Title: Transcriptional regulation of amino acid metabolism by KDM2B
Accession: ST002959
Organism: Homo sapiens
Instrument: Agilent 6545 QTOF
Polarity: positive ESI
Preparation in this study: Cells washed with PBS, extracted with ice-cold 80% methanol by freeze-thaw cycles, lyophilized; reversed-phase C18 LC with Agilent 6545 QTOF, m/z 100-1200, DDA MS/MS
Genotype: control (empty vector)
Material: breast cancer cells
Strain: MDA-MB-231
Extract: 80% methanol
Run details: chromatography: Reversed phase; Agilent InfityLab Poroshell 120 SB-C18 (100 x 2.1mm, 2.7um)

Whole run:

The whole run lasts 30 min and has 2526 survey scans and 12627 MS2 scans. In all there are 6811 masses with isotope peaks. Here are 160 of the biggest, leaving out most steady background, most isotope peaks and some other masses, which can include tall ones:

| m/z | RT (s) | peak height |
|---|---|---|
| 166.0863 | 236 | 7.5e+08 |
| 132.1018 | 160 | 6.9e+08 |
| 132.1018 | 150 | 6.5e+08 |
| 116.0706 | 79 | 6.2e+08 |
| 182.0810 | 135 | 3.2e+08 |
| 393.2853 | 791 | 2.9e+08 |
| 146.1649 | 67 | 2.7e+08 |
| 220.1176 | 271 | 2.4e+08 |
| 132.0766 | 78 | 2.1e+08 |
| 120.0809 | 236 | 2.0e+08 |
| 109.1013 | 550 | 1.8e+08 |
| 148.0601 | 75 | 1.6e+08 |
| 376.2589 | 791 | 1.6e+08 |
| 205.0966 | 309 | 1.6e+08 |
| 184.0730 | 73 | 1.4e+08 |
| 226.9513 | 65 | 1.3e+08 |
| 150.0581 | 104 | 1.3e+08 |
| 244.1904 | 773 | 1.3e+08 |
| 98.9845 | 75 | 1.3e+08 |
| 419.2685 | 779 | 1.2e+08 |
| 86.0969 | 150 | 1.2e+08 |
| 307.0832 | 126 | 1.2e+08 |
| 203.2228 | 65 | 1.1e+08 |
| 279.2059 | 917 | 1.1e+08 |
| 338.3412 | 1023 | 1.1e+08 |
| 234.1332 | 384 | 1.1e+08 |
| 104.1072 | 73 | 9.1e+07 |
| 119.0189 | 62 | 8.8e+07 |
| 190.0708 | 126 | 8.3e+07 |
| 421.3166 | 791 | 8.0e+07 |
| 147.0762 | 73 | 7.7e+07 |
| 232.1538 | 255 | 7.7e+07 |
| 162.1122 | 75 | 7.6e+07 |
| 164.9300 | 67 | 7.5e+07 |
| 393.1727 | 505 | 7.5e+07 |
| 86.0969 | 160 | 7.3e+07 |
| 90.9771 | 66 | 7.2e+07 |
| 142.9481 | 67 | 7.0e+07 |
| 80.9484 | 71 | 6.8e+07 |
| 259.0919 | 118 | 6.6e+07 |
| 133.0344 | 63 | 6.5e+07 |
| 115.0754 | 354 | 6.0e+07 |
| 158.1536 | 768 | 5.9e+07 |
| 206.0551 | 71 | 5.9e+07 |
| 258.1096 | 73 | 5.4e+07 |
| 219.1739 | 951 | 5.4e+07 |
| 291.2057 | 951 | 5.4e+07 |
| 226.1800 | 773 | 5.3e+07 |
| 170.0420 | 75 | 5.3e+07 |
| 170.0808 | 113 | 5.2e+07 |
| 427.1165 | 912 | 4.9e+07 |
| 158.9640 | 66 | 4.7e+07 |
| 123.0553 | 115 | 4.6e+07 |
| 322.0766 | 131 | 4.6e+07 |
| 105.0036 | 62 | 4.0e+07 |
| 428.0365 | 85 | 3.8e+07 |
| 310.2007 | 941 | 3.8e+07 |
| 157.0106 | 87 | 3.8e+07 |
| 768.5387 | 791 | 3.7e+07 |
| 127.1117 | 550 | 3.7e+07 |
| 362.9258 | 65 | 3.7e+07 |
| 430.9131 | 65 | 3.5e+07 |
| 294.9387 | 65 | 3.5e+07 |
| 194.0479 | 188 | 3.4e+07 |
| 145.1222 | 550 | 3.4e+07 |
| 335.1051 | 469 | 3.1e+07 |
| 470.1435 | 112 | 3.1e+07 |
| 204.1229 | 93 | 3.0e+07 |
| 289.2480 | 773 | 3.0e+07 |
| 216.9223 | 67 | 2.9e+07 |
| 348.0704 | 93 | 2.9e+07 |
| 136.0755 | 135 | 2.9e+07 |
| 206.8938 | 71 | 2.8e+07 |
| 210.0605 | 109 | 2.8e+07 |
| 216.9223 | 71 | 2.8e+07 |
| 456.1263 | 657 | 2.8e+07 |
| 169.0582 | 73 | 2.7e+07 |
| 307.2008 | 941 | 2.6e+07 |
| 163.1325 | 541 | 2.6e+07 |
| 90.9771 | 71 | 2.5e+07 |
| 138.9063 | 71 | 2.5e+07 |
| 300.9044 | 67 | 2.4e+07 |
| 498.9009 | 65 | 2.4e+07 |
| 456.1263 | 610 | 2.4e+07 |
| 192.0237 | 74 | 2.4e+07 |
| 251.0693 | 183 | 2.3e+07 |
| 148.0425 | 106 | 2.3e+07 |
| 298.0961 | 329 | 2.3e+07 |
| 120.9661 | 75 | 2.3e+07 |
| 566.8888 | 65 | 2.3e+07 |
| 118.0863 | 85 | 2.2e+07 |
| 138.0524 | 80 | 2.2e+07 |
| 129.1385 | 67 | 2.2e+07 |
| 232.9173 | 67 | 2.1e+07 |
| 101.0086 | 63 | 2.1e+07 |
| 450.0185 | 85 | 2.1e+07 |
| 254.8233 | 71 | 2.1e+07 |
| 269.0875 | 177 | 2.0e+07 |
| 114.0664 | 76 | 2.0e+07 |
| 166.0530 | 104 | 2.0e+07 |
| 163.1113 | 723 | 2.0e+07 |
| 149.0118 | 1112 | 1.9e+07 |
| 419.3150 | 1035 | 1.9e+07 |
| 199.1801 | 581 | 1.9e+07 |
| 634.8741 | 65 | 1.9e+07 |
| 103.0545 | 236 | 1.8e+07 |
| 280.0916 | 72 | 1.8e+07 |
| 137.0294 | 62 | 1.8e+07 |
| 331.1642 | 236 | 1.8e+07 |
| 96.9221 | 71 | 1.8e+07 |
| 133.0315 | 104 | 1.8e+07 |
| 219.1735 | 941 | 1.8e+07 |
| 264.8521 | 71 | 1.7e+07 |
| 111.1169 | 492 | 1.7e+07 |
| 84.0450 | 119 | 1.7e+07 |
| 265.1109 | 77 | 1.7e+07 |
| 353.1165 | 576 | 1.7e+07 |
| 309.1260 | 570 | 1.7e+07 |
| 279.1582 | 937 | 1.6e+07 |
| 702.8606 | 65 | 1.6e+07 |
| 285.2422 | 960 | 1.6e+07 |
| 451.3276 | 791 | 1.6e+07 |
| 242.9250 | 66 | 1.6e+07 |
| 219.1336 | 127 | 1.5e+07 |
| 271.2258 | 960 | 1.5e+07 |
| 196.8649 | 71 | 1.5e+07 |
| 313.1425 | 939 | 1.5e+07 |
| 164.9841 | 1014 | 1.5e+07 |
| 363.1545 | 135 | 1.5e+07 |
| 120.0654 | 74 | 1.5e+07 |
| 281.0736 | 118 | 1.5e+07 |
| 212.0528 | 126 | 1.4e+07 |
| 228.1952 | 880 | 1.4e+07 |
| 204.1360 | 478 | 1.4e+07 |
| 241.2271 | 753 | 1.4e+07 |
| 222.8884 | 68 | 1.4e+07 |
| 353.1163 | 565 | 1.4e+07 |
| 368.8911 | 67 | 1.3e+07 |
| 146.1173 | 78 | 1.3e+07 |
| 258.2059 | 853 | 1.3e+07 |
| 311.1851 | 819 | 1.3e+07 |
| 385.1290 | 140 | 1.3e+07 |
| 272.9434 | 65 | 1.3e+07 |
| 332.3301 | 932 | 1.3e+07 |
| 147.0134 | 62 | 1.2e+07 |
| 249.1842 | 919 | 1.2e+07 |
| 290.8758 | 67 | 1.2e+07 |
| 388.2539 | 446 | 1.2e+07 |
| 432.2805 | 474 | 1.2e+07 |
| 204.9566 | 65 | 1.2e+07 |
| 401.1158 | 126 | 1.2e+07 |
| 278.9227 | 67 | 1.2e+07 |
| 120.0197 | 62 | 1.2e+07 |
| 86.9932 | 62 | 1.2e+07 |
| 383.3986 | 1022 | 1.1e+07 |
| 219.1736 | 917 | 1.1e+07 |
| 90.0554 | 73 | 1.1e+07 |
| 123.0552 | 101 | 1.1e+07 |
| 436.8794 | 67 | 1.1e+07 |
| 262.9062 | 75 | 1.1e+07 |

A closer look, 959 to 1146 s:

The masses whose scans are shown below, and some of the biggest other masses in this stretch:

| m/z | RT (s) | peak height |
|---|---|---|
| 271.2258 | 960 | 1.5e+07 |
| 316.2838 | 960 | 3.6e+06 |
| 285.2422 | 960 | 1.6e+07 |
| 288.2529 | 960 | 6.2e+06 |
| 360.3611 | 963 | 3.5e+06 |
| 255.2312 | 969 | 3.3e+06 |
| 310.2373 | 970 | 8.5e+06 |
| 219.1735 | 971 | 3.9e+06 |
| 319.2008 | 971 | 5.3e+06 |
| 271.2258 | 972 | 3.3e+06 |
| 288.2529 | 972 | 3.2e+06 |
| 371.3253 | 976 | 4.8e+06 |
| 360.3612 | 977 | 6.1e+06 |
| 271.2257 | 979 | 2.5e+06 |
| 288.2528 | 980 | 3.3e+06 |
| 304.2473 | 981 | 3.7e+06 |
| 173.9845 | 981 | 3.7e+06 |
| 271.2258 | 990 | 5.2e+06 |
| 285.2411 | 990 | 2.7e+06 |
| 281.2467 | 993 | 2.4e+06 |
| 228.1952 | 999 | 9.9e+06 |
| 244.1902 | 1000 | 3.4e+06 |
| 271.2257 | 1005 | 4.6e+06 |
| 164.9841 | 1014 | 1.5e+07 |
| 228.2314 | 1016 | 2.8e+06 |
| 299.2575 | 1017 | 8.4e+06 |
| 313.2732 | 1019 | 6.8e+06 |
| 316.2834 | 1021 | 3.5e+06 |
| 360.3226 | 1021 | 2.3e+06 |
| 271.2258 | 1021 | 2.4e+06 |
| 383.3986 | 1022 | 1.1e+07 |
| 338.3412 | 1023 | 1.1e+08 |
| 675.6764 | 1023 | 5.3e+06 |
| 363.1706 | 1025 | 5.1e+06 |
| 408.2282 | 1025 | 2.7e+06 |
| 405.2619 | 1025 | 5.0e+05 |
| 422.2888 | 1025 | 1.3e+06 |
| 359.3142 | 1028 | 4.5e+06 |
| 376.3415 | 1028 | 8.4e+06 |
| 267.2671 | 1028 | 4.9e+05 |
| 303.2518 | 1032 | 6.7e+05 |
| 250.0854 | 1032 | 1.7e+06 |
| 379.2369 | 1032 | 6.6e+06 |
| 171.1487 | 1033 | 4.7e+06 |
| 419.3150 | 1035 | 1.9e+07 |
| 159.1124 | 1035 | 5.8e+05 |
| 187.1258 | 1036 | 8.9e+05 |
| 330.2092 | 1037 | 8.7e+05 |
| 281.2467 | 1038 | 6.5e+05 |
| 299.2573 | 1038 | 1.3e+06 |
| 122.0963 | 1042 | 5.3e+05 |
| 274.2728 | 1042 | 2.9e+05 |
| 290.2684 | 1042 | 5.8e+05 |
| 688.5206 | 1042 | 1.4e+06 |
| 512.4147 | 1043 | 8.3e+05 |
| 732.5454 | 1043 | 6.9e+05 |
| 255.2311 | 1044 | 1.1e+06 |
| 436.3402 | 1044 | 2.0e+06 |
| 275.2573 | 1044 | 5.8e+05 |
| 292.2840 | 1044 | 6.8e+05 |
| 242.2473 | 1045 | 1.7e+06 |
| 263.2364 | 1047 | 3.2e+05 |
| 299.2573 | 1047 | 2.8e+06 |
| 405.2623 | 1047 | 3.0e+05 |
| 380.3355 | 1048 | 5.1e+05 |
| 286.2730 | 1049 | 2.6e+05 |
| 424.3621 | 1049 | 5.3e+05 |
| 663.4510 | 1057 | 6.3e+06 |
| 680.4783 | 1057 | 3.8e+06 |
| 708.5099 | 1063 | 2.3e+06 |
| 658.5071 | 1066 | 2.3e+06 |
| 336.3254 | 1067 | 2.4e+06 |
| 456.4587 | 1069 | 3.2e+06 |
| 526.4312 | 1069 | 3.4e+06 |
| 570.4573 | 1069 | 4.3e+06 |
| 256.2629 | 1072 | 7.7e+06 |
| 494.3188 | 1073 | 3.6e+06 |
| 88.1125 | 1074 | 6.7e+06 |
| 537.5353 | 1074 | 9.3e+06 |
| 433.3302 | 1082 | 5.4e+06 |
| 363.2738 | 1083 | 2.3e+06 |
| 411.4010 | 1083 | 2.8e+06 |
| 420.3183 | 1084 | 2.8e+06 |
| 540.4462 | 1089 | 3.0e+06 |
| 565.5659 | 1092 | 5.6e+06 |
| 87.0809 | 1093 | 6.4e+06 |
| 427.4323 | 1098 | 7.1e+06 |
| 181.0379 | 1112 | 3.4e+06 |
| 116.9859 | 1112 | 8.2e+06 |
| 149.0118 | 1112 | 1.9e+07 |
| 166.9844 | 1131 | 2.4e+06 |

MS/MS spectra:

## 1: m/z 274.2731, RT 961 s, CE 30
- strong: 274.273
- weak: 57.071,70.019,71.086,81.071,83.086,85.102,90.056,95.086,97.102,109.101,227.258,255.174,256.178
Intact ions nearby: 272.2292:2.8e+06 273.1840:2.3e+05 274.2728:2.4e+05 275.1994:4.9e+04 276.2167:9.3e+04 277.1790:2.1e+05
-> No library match. Formula: undetermined. By mass alone: 85.102 C6H13+, 71.086 C5H11+.

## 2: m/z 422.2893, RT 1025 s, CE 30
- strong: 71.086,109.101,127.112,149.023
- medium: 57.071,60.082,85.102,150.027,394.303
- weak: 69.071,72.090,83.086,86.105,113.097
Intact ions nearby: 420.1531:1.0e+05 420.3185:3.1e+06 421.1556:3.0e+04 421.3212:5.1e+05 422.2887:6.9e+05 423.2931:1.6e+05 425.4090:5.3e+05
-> Ion formula C24H40NO5+; adduct and structure open. Estimated probability 0.94.
Peak formulas, by exact mass:
- 57.071 C4H9+
- 69.071 C5H9+
- 71.086 C5H11+
- 83.086 C6H11+
- 85.102 C6H13+
- 109.101 C8H13+
- 113.097 C7H13O+
- 127.112 C8H15O+
- 149.023 C8H5O3+

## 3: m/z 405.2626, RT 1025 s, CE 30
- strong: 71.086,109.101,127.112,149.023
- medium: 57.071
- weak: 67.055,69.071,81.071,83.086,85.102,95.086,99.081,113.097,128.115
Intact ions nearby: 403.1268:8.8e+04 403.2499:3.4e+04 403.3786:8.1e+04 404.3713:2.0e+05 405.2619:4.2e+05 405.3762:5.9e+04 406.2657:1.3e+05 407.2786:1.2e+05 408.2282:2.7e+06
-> Ion C24H37O5+, likely [M+H]+ of C24H36O5; structure open. Estimated probability 0.96. Class: Benzene and substituted derivatives.
Peak formulas, by exact mass:
- 57.071 C4H9+
- 69.071 C5H9+
- 71.086 C5H11+
- 83.086 C6H11+
- 85.102 C6H13+
- 95.086 C7H11+
- 109.101 C8H13+
- 113.097 C7H13O+
- 127.112 C8H15O+
- 149.023 C8H5O3+

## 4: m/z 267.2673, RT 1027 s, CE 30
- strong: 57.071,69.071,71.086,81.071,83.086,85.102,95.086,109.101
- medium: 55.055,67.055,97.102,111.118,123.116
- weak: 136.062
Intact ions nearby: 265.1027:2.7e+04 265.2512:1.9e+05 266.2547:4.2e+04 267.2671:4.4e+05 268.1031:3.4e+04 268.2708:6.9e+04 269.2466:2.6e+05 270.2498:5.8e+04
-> Ion formula C18H35O+; adduct and structure open. Estimated probability 1.00.
Peak formulas, by exact mass:
- 55.055 C4H7+
- 57.071 C4H9+
- 67.055 C5H7+
- 69.071 C5H9+
- 71.086 C5H11+
- 81.071 C6H9+
- 83.086 C6H11+
- 85.102 C6H13+
- 95.086 C7H11+
- 97.102 C7H13+
- 109.101 C8H13+
- 111.118 C8H15+
- 123.116 C9H15+
Possible structures for C18H34O [M+H]+ (probability):
- octadec-1-yn-3-ol, C#CC(O)CCCCCCCCCCCCCCC: 0.05
- octadec-1-en-5-one, C=CCCC(=O)CCCCCCCCCCCCC: 0.05
- octadec-17-en-6-one, C=CCCCCCCCCCCC(=O)CCCCC: 0.04
- other: 0.86

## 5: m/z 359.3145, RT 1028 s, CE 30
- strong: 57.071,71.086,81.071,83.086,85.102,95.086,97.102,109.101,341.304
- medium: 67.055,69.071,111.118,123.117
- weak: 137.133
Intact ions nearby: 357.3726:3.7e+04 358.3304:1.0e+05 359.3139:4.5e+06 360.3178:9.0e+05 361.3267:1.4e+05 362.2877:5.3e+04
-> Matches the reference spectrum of MG 18:0: C21H42O4, ion [M+H]+. Compound class: monoacylglycerol.
Peak formulas, by exact mass:
- 57.071 C4H9+
- 67.055 C5H7+
- 69.071 C5H9+
- 71.086 C5H11+
- 81.071 C6H9+
- 83.086 C6H11+
- 85.102 C6H13+
- 95.086 C7H11+
- 97.102 C7H13+
- 109.101 C8H13+
- 111.118 C8H15+
- 123.117 C9H15+
- 137.133 C10H17+

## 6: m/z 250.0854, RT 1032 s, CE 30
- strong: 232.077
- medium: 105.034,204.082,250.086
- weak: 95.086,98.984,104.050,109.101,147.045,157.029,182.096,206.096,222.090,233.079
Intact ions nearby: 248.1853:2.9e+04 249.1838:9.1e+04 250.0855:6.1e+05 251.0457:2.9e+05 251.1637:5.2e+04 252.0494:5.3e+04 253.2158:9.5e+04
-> Ion formula C16H12NO2+; adduct and structure open. Estimated probability 1.00.
Peak formulas, by exact mass:
- 105.034 C7H5O+
- 204.082 C15H10N+ (loss of CH2O2)
- 232.077 C16H10NO+ (loss of H2O)
- 250.086 C16H12NO2+ precursor

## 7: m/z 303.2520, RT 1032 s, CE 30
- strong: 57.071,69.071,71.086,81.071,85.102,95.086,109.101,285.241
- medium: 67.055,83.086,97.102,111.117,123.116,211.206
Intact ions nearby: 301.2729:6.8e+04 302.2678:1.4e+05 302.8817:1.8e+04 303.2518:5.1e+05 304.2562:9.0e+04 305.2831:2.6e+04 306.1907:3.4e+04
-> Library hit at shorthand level: MG 14:0 | C17H34O4 | [M+H]+.
Peak formulas, by exact mass:
- 57.071 C4H9+
- 67.055 C5H7+
- 69.071 C5H9+
- 71.086 C5H11+
- 81.071 C6H9+
- 83.086 C6H11+
- 85.102 C6H13+
- 95.086 C7H11+
- 97.102 C7H13+
- 109.101 C8H13+
- 111.117 C8H15+
- 123.116 C9H15+
- 211.206 C14H27O+ (loss of C3H8O3)

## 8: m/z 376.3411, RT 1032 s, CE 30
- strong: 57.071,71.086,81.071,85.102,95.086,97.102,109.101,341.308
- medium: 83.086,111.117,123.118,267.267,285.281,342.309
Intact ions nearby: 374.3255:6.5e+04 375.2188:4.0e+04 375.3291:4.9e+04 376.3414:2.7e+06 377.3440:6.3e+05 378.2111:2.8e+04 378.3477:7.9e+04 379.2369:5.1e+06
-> Appears at about the same time as scan 5, and together they fit one molecule, C21H42O4, as [M+H]+ there and [M+NH4]+ here. C21H42O4, seen as [M+NH4]+: MG 18:0. The spectrum gives chain length, not branching or attachment site.
Peak formulas, by exact mass:
- 71.086 C5H11+
- 81.071 C6H9+
- 83.086 C6H11+
- 85.102 C6H13+
- 95.086 C7H11+
- 97.102 C7H13+
- 109.101 C8H13+
- 111.117 C8H15+
- 123.118 C9H15+

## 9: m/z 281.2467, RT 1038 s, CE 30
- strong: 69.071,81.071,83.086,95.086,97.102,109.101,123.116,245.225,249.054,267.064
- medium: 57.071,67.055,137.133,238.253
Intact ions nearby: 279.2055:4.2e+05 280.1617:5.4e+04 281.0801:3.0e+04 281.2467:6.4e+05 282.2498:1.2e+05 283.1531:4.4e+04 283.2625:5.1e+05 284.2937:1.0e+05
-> Ion formula C18H33O2+; adduct and structure open. Estimated probability 1.00.
Peak formulas, by exact mass:
- 57.071 C4H9+
- 67.055 C5H7+
- 69.071 C5H9+
- 81.071 C6H9+
- 83.086 C6H11+
- 95.086 C7H11+
- 97.102 C7H13+
- 109.101 C8H13+
- 123.116 C9H15+
- 137.133 C10H17+

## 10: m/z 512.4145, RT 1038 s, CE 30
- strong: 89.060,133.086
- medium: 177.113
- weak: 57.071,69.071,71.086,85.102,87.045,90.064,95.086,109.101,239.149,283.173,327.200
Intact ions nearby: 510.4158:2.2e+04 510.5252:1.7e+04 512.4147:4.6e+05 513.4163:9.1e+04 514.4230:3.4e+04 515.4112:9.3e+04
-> Ion C26H58NO8+, likely [M+NH4]+ of C26H54O8; structure open. Estimated probability 0.95. Class: Organooxygen compounds.
Peak formulas, by exact mass:
- 71.086 C5H11+
- 89.060 C4H9O2+
- 133.086 C6H13O3+
- 177.113 C8H17O4+

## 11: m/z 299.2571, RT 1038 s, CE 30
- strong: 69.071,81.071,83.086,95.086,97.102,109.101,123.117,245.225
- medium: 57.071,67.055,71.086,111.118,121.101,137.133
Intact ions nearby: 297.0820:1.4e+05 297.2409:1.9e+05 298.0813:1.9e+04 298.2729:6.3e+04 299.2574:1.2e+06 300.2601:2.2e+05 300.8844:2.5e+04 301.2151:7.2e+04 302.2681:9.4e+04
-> Ion formula C18H35O3+; adduct and structure open. Estimated probability 1.00. Class: Fatty Acyls.
Peak formulas, by exact mass:
- 57.071 C4H9+
- 67.055 C5H7+
- 69.071 C5H9+
- 71.086 C5H11+
- 81.071 C6H9+
- 83.086 C6H11+
- 95.086 C7H11+
- 97.102 C7H13+
- 109.101 C8H13+
- 111.118 C8H15+
- 121.101 C9H13+
- 123.117 C9H15+
- 137.133 C10H17+

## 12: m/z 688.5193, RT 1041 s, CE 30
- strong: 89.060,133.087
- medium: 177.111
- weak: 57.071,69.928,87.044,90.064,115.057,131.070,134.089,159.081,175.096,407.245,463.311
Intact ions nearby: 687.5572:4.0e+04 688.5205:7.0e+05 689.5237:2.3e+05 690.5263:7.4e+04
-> Ion C34H74NO12+, likely [M+NH4]+ of C34H70O12; structure open. Estimated probability 0.87.
Peak formulas, by exact mass:
- 87.044 C4H7O2+
- 89.060 C4H9O2+
- 133.087 C6H13O3+
Possible structures for C34H70O12 [M+NH4]+ (probability):
- CCCCCCCCCCCCOCCOCCOCCOCCOCCOCCOCCOCCOCCOCCOCCO: 0.36
- CCCCCCCCCCC(C)OCCOCCOCCOCCOCCOCCOCCOCCOCCOCCOCCO (in silico): 0.04
- other: 0.60

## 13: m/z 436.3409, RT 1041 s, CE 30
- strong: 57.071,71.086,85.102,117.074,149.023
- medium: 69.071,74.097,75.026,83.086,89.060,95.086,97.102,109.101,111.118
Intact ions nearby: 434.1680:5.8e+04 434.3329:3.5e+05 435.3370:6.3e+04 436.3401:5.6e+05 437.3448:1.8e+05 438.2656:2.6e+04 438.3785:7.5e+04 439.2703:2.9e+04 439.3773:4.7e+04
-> Tentative composition C26H46NO4+. Estimated probability 0.88.
Peak formulas, by exact mass:
- 57.071 C4H9+
- 69.071 C5H9+
- 71.086 C5H11+
- 83.086 C6H11+
- 85.102 C6H13+
- 95.086 C7H11+
- 97.102 C7H13+
- 109.101 C8H13+
- 111.118 C8H15+
- 149.023 C8H5O3+

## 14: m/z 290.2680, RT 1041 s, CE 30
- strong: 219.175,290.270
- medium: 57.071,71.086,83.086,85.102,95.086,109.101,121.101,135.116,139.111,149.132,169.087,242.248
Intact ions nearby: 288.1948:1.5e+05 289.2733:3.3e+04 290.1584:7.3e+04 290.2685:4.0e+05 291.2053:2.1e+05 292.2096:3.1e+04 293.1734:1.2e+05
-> Ion formula C16H36NO3+; adduct and structure open. This ion alone may not settle the call.

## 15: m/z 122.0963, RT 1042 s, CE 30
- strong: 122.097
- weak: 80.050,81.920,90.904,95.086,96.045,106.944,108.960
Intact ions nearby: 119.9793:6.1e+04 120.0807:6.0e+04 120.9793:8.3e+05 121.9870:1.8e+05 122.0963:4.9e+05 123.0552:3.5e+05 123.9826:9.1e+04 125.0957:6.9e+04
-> Tentative composition C8H12N+.

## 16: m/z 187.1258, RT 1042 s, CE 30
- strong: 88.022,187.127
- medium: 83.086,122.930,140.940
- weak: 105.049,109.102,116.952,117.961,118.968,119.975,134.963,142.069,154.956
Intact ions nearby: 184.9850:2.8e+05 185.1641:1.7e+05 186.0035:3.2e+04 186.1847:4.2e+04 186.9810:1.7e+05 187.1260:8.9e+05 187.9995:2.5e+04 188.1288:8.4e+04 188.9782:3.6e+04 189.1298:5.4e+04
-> Tentatively 3-cyclohexyl-1,1-dimethylthiourea, CN(C)C(=S)NC1CCCCC1 (C9H18N2S, [M+H]+). Estimated probability 0.62.
Peak formulas, by exact mass:
- 83.086 C6H11+
- 88.022 C3H6NS+ (loss of C6H13N)
- 105.049 C3H9N2S+ (loss of C6H10)
- 109.102 C8H13+ (loss of CH6N2S)
- 142.069 C7H12NS+ (loss of C2H7N)
- 187.127 C9H19N2S+ precursor
Possible structures for C9H18N2S [M+H]+ (probability):
- 3-cyclohexyl-1,1-dimethylthiourea, CN(C)C(=S)NC1CCCCC1: 0.62
- other: 0.38

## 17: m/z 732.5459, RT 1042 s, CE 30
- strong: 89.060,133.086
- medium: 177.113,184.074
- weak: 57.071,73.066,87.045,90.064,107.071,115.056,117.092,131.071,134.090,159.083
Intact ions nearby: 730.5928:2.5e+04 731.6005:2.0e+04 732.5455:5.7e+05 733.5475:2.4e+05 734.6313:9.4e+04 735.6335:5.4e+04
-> Tentatively CCCCCCCCCCCCOCCOCCOCCOCCOCCOCCOCCOCCOCCOCCOCCOCCO or a related isomer (C36H74O13, [M+NH4]+). Estimated probability 0.59. Class: Organooxygen compounds.
Peak formulas, by exact mass:
- 87.045 C4H7O2+
- 89.060 C4H9O2+
- 133.086 C6H13O3+
- 177.113 C8H17O4+

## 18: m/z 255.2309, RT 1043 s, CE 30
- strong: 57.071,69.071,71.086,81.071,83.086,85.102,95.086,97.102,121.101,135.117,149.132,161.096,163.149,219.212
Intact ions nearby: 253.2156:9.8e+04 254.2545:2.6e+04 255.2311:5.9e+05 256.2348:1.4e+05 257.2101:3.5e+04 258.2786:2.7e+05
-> Ion formula C16H31O2+; adduct and structure open. Estimated probability 1.00.
Peak formulas, by exact mass:
- 57.071 C4H9+
- 69.071 C5H9+
- 71.086 C5H11+
- 81.071 C6H9+
- 83.086 C6H11+
- 85.102 C6H13+
- 95.086 C7H11+
- 97.102 C7H13+
- 121.101 C9H13+
- 135.117 C10H15+
- 219.212 C16H27+ (loss of 2 H2O)

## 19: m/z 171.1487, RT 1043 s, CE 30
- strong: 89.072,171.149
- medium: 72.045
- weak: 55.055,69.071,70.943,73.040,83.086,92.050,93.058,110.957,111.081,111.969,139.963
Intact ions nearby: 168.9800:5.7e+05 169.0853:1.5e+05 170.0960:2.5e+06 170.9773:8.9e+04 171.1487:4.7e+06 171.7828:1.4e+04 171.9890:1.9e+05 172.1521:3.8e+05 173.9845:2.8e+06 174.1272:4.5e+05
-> Tentatively 3-Cyclohexyl-1,1-dimethylurea, CN(C)C(=O)NC1CCCCC1 (C9H18N2O, [M+H]+). Estimated probability 0.65.
Peak formulas, by exact mass:
- 72.045 C3H6NO+ (loss of C6H13N)
- 83.086 C6H11+ (loss of C3H8N2O)
- 89.072 C3H9N2O+ (loss of C6H10)
- 92.050 C6H6N+
- 171.149 C9H19N2O+ precursor
Possible structures for C9H18N2O [M+H]+ (probability):
- 3-Cyclohexyl-1,1-dimethylurea, CN(C)C(=O)NC1CCCCC1: 0.65
- other: 0.35

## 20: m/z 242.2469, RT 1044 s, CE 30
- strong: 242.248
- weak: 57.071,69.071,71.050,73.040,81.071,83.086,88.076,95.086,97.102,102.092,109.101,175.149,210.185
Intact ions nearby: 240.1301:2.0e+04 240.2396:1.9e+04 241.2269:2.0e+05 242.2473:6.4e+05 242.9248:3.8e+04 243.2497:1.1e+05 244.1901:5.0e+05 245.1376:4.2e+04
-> Ion C15H32NO+, likely [M+H]+ of C15H31NO; structure open. Estimated probability 0.91.
Peak formulas, by exact mass:
- 57.071 C4H9+
- 69.071 C5H9+
- 71.050 C4H7O+
- 81.071 C6H9+
- 83.086 C6H11+
- 88.076 C4H10NO+
- 95.086 C7H11+
- 97.102 C7H13+
- 102.092 C5H12NO+
- 109.101 C8H13+
- 242.248 C15H32NO+ precursor

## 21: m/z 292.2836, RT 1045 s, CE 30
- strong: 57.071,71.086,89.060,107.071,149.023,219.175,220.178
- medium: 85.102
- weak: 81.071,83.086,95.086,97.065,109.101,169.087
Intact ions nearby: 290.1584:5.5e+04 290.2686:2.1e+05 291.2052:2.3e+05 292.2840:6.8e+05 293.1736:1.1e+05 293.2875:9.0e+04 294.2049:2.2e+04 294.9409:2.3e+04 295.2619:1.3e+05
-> Ion C16H38NO3+, likely [M+NH4]+ of C16H34O3; structure open. Estimated probability 0.93.
Peak formulas, by exact mass:
- 57.071 C4H9+
- 71.086 C5H11+
- 83.086 C6H11+
- 85.102 C6H13+
- 95.086 C7H11+
- 97.065 C6H9O+
- 107.071 C4H11O3+
- 109.101 C8H13+
Possible structures for C16H34O3 [M+NH4]+ (probability):
- 2-(2-dodecoxyethoxy)ethanol, CCCCCCCCCCCCOCCOCCO: 0.14
- 2-[2-(9-methylundecoxy)ethoxy]ethanol, CCC(C)CCCCCCCCOCCOCCO: 0.03
- other: 0.83

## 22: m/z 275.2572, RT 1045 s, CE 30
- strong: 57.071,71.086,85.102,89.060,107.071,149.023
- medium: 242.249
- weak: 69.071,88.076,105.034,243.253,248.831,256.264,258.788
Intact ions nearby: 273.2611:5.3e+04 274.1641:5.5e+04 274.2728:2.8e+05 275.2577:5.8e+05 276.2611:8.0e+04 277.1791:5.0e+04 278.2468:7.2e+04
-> Comes out with scan 21, and together they fit one molecule, C16H34O3, as [M+NH4]+ there and [M+H]+ here. [M+H]+ of C16H34O3; probably 2-(2-dodecoxyethoxy)ethanol, CCCCCCCCCCCCOCCOCCO or a near isomer. Estimated probability 0.75.
Peak formulas, by exact mass:
- 57.071 C4H9+
- 69.071 C5H9+
- 71.086 C5H11+
- 85.102 C6H13+
- 107.071 C4H11O3+

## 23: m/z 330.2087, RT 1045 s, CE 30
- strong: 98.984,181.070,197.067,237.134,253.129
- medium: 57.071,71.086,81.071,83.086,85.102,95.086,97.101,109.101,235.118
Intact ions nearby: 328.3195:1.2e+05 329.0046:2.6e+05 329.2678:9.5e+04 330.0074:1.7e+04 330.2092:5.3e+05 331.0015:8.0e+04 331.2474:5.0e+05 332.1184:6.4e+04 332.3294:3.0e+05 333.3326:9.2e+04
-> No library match. Formula: undetermined. By mass alone: 109.101 C8H13+, 97.101 C7H13+, 95.086 C7H11+, 85.102 C6H13+, 83.086 C6H11+, 81.071 C6H9+, 71.086 C5H11+.

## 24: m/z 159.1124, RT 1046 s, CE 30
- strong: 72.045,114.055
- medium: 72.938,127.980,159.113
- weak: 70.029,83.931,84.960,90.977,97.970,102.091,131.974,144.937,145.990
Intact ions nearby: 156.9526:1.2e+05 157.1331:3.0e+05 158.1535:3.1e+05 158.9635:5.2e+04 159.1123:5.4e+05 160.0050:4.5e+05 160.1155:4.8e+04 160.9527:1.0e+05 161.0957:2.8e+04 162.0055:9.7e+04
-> Tentatively N,N-dimethylmorpholine-4-carboxamide, CN(C)C(=O)N1CCOCC1 (C7H14N2O2, [M+H]+). Estimated probability 0.54.
Peak formulas, by exact mass:
- 72.045 C3H6NO+ (loss of C4H9NO)
- 102.091 C5H12NO+ (loss of C2H3NO)
- 114.055 C5H8NO2+ (loss of C2H7N)
- 159.113 C7H15N2O2+ precursor
Possible structures for C7H14N2O2 [M+H]+ (probability):
- N,N-dimethylmorpholine-4-carboxamide, CN(C)C(=O)N1CCOCC1: 0.54
- other: 0.46

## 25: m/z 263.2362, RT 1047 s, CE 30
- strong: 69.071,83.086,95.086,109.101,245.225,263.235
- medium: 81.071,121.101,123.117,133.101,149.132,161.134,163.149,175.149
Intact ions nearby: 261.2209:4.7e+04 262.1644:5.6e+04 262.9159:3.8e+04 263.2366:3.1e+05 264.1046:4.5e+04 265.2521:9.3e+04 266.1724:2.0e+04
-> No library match. Formula: undetermined. By mass alone: 163.149 C12H19+, 123.117 C9H15+, 109.101 C8H13+, 95.086 C7H11+, 83.086 C6H11+, 81.071 C6H9+.

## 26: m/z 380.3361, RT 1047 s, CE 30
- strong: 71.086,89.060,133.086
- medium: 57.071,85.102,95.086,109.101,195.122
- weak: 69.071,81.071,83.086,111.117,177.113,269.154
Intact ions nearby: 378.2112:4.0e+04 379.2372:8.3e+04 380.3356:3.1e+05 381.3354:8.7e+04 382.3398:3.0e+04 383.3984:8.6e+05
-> [M+NH4]+ of C20H42O5; probably 3,6,9,12-Tetraoxatetracosan-1-ol, CCCCCCCCCCCCOCCOCCOCCOCCO or a near isomer. Estimated probability 0.77. Class: Organooxygen compounds.
Peak formulas, by exact mass:
- 57.071 C4H9+
- 69.071 C5H9+
- 71.086 C5H11+
- 81.071 C6H9+
- 83.086 C6H11+
- 85.102 C6H13+
- 95.086 C7H11+
- 109.101 C8H13+
- 111.117 C8H15+

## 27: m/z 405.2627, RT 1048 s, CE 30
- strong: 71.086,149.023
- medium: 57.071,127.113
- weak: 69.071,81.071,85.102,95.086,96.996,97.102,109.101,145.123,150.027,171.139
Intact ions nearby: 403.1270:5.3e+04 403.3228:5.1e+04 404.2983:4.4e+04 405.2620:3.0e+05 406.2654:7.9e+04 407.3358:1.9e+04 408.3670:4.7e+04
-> Ion formula C24H37O5+; adduct and structure open. Estimated probability 0.93. Class: Benzene and substituted derivatives.
Peak formulas, by exact mass:
- 57.071 C4H9+
- 69.071 C5H9+
- 71.086 C5H11+
- 109.101 C8H13+
- 127.113 C8H15O+
- 149.023 C8H5O3+

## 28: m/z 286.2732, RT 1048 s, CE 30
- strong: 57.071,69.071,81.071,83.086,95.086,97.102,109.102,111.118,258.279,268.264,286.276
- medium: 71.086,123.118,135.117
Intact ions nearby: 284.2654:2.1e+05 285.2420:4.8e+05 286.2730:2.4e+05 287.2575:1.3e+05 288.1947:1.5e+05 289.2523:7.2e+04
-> Ion formula C17H36NO2+; adduct and structure open. Estimated probability 1.00.
Peak formulas, by exact mass:
- 57.071 C4H9+
- 69.071 C5H9+
- 71.086 C5H11+
- 81.071 C6H9+
- 83.086 C6H11+
- 95.086 C7H11+
- 97.102 C7H13+
- 109.102 C8H13+
- 111.118 C8H15+
- 123.118 C9H15+
- 135.117 C10H15+
- 268.264 C17H34NO+ (loss of H2O)
- 286.276 C17H36NO2+ precursor

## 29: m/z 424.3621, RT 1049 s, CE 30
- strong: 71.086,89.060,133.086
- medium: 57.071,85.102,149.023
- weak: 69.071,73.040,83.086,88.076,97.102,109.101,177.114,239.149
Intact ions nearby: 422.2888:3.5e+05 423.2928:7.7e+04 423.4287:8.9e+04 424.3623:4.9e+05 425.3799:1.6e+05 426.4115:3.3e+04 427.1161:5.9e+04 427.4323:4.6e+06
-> Tentatively Laureth-5, CCCCCCCCCCCCOCCOCCOCCOCCOCCO or a related isomer (C22H46O6, [M+NH4]+). Estimated probability 0.66. Class: Organooxygen compounds.
Peak formulas, by exact mass:
- 57.071 C4H9+
- 69.071 C5H9+
- 71.086 C5H11+
- 83.086 C6H11+
- 85.102 C6H13+
- 97.102 C7H13+
- 109.101 C8H13+

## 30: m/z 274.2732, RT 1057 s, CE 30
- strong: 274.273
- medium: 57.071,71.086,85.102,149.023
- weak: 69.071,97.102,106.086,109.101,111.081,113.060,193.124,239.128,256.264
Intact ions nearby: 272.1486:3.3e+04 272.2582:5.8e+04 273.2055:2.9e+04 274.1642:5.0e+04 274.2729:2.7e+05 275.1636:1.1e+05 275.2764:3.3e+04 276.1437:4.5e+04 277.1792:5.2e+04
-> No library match. Formula: undetermined. By mass alone: 106.086 C4H12NO2+, 85.102 C6H13+, 71.086 C5H11+, 69.071 C5H9+.

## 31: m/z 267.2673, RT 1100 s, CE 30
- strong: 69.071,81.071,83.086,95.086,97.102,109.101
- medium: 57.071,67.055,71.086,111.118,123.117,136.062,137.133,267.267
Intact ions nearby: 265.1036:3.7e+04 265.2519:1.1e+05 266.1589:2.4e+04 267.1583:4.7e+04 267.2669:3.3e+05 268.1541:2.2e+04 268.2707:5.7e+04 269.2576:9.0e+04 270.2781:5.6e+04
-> A weak lead: FOH 18:2, C18H34O, [M+H]+. Estimated probability 0.53.
Peak formulas, by exact mass:
- 57.071 C4H9+
- 67.055 C5H7+
- 69.071 C5H9+
- 71.086 C5H11+
- 81.071 C6H9+
- 83.086 C6H11+
- 95.086 C7H11+
- 97.102 C7H13+
- 109.101 C8H13+
- 111.118 C8H15+
- 123.117 C9H15+
- 137.133 C10H17+
- 267.267 C18H35O+ precursor

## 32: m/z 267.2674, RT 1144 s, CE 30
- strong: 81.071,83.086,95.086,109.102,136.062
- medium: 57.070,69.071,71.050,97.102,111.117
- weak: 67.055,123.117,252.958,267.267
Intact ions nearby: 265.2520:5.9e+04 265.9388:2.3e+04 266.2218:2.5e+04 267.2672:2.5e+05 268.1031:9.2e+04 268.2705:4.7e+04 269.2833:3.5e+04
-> Ion C18H35O+, likely [M+H]+ of C18H34O; structure open. Estimated probability 0.72. Class: Fatty Acyls.
Peak formulas, by exact mass:
- 57.070 C4H9+
- 67.055 C5H7+
- 69.071 C5H9+
- 71.050 C4H7O+
- 81.071 C6H9+
- 83.086 C6H11+
- 95.086 C7H11+
- 97.102 C7H13+
- 109.102 C8H13+
- 111.117 C8H15+
- 123.117 C9H15+
- 267.267 C18H35O+ precursor

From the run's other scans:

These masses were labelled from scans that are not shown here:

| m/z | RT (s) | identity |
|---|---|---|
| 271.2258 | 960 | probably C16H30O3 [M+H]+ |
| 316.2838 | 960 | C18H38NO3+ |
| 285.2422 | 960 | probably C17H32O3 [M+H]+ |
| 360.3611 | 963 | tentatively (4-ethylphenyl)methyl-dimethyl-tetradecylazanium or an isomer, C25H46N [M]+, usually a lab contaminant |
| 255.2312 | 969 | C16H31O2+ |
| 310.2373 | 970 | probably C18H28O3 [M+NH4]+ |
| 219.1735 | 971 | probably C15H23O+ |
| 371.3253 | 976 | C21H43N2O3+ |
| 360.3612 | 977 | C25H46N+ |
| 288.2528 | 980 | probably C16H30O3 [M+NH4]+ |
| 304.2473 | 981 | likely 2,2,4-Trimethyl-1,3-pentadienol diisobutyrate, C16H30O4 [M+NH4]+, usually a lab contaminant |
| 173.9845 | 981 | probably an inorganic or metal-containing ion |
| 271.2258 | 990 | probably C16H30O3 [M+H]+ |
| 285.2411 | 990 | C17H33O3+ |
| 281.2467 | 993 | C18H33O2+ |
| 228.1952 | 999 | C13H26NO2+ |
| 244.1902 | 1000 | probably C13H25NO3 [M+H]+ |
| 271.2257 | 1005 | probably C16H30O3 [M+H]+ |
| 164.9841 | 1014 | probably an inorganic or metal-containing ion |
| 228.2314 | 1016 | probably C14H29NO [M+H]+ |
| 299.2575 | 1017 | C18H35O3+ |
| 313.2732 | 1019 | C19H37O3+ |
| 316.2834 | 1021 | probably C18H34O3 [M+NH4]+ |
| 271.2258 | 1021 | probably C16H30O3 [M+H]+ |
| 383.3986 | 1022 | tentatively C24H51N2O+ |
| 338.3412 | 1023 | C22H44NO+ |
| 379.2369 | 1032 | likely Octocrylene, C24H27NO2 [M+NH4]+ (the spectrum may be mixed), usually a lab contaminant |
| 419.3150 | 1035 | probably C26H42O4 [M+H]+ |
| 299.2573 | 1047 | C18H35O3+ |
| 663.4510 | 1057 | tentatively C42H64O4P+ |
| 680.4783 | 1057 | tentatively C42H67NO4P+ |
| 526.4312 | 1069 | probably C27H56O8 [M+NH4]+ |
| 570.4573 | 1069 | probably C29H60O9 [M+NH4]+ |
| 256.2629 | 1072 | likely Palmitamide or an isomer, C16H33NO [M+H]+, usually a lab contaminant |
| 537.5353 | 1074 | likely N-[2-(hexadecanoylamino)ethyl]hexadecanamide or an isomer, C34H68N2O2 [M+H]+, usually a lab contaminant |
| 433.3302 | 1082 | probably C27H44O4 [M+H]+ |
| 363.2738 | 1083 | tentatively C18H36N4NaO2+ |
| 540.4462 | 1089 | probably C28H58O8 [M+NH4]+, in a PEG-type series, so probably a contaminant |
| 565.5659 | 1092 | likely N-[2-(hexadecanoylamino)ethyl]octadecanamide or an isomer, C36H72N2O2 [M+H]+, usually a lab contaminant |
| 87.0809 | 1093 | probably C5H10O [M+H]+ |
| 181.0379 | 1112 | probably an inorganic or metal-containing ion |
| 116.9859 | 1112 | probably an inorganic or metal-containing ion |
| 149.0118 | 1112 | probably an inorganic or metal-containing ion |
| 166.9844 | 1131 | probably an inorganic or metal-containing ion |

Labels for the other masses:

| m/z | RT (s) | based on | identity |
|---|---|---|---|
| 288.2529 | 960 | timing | probably [M+NH4]+ of the molecule that gives 271.2258 (C16H30O3) |
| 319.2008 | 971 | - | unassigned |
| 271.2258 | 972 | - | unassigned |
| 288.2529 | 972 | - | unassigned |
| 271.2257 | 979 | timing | probably [M+H]+ of the molecule that gives 288.2528 (C16H30O3) |
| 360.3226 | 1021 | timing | probably [M+Na]+ of the molecule that gives 338.3412 (C22H43NO) |
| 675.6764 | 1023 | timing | probably [2M+H]+ of the molecule that gives 338.3412 (C22H43NO) |
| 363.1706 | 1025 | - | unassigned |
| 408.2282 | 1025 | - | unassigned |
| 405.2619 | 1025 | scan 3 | probably C24H36O5 [M+H]+ |
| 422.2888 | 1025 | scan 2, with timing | probably [M+NH4]+ of the molecule that gives 405.2619 (C24H36O5) |
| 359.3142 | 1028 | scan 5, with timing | probably [M+H]+ of the molecule that gives 376.3415 (putatively MG 18:0) |
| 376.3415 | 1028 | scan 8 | putatively MG 18:0, C21H42O4 [M+NH4]+ |
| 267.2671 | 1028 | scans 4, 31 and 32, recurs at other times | tentatively FOH 18:2, C18H34O [M+H]+ (perhaps background, or a peak's tail) |
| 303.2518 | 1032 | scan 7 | putatively MG 14:0, C17H34O4 [M+H]+ |
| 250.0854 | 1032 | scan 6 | C16H12NO2+ |
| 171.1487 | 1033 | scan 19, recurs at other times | tentatively 3-Cyclohexyl-1,1-dimethylurea, C9H18N2O [M+H]+ (perhaps background, or a peak's tail) |
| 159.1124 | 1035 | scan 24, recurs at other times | tentatively N,N-dimethylmorpholine-4-carboxamide, C7H14N2O2 [M+H]+ (perhaps background, or a peak's tail) |
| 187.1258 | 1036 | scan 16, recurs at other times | tentatively 3-cyclohexyl-1,1-dimethylthiourea, C9H18N2S [M+H]+ (perhaps background, or a peak's tail) |
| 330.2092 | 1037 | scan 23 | unassigned |
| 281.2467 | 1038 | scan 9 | C18H33O2+ |
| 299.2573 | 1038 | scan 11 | C18H35O3+ |
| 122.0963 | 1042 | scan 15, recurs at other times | tentatively C8H12N+ (perhaps background, or a peak's tail) |
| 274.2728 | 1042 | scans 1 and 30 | unassigned |
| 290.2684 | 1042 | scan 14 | probably C16H36NO3+ |
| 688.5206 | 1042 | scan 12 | probably C34H70O12 [M+NH4]+ |
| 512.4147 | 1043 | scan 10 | probably C26H54O8 [M+NH4]+ |
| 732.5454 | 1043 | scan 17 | tentatively CCCCCCCCCCCCOCCOCCOCCOCCOCCOCCOCCOCCOCCOCCOCCOCCO or an isomer, C36H74O13 [M+NH4]+, usually a lab contaminant |
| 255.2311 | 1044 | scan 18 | C16H31O2+ |
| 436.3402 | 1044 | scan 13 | tentatively C26H46NO4+ |
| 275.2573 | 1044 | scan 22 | likely 2-(2-dodecoxyethoxy)ethanol or an isomer, C16H34O3 [M+H]+, usually a lab contaminant |
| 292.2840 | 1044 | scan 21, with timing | probably [M+NH4]+ of the molecule that gives 275.2573 (likely 2-(2-dodecoxyethoxy)ethanol or an isomer), usually a lab contaminant |
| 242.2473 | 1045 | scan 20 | probably C15H31NO [M+H]+ |
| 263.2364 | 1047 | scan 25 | unassigned |
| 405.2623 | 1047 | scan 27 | C24H37O5+ |
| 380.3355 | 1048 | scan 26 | likely 3,6,9,12-Tetraoxatetracosan-1-ol or an isomer, C20H42O5 [M+NH4]+, usually a lab contaminant |
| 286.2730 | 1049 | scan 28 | C17H36NO2+ |
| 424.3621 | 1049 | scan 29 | tentatively Laureth-5 or an isomer, C22H46O6 [M+NH4]+, usually a lab contaminant |
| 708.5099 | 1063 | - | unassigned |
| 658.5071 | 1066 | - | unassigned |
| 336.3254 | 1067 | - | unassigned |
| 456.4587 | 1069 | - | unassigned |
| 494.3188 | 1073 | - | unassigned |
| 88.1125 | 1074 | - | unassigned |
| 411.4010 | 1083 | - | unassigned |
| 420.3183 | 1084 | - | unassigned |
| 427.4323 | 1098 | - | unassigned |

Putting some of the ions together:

- At 960 s, 2 masses probably come from one molecule, C16H30O3: 271.2258 [M+H]+ and 288.2529 [M+NH4]+.
- At 980 s, 2 masses probably come from one molecule, C16H30O3: 288.2528 [M+NH4]+ and 271.2257 [M+H]+.
- At 1023 s, 3 masses probably come from one molecule, C22H43NO: 338.3412 [M+H]+, 360.3226 [M+Na]+ and 675.6764 [2M+H]+.
- At 1025 s, 2 masses probably come from one molecule, C24H36O5: 405.2619 [M+H]+ and 422.2888 [M+NH4]+.
- At 1028 s, 2 masses probably come from one molecule, putatively MG 18:0 (C21H42O4): 376.3415 [M+NH4]+ and 359.3142 [M+H]+.
- At 1044 s, 2 masses probably come from one molecule, likely 2-(2-dodecoxyethoxy)ethanol or an isomer (C16H34O3), usually a lab contaminant: 275.2573 [M+H]+ and 292.2840 [M+NH4]+.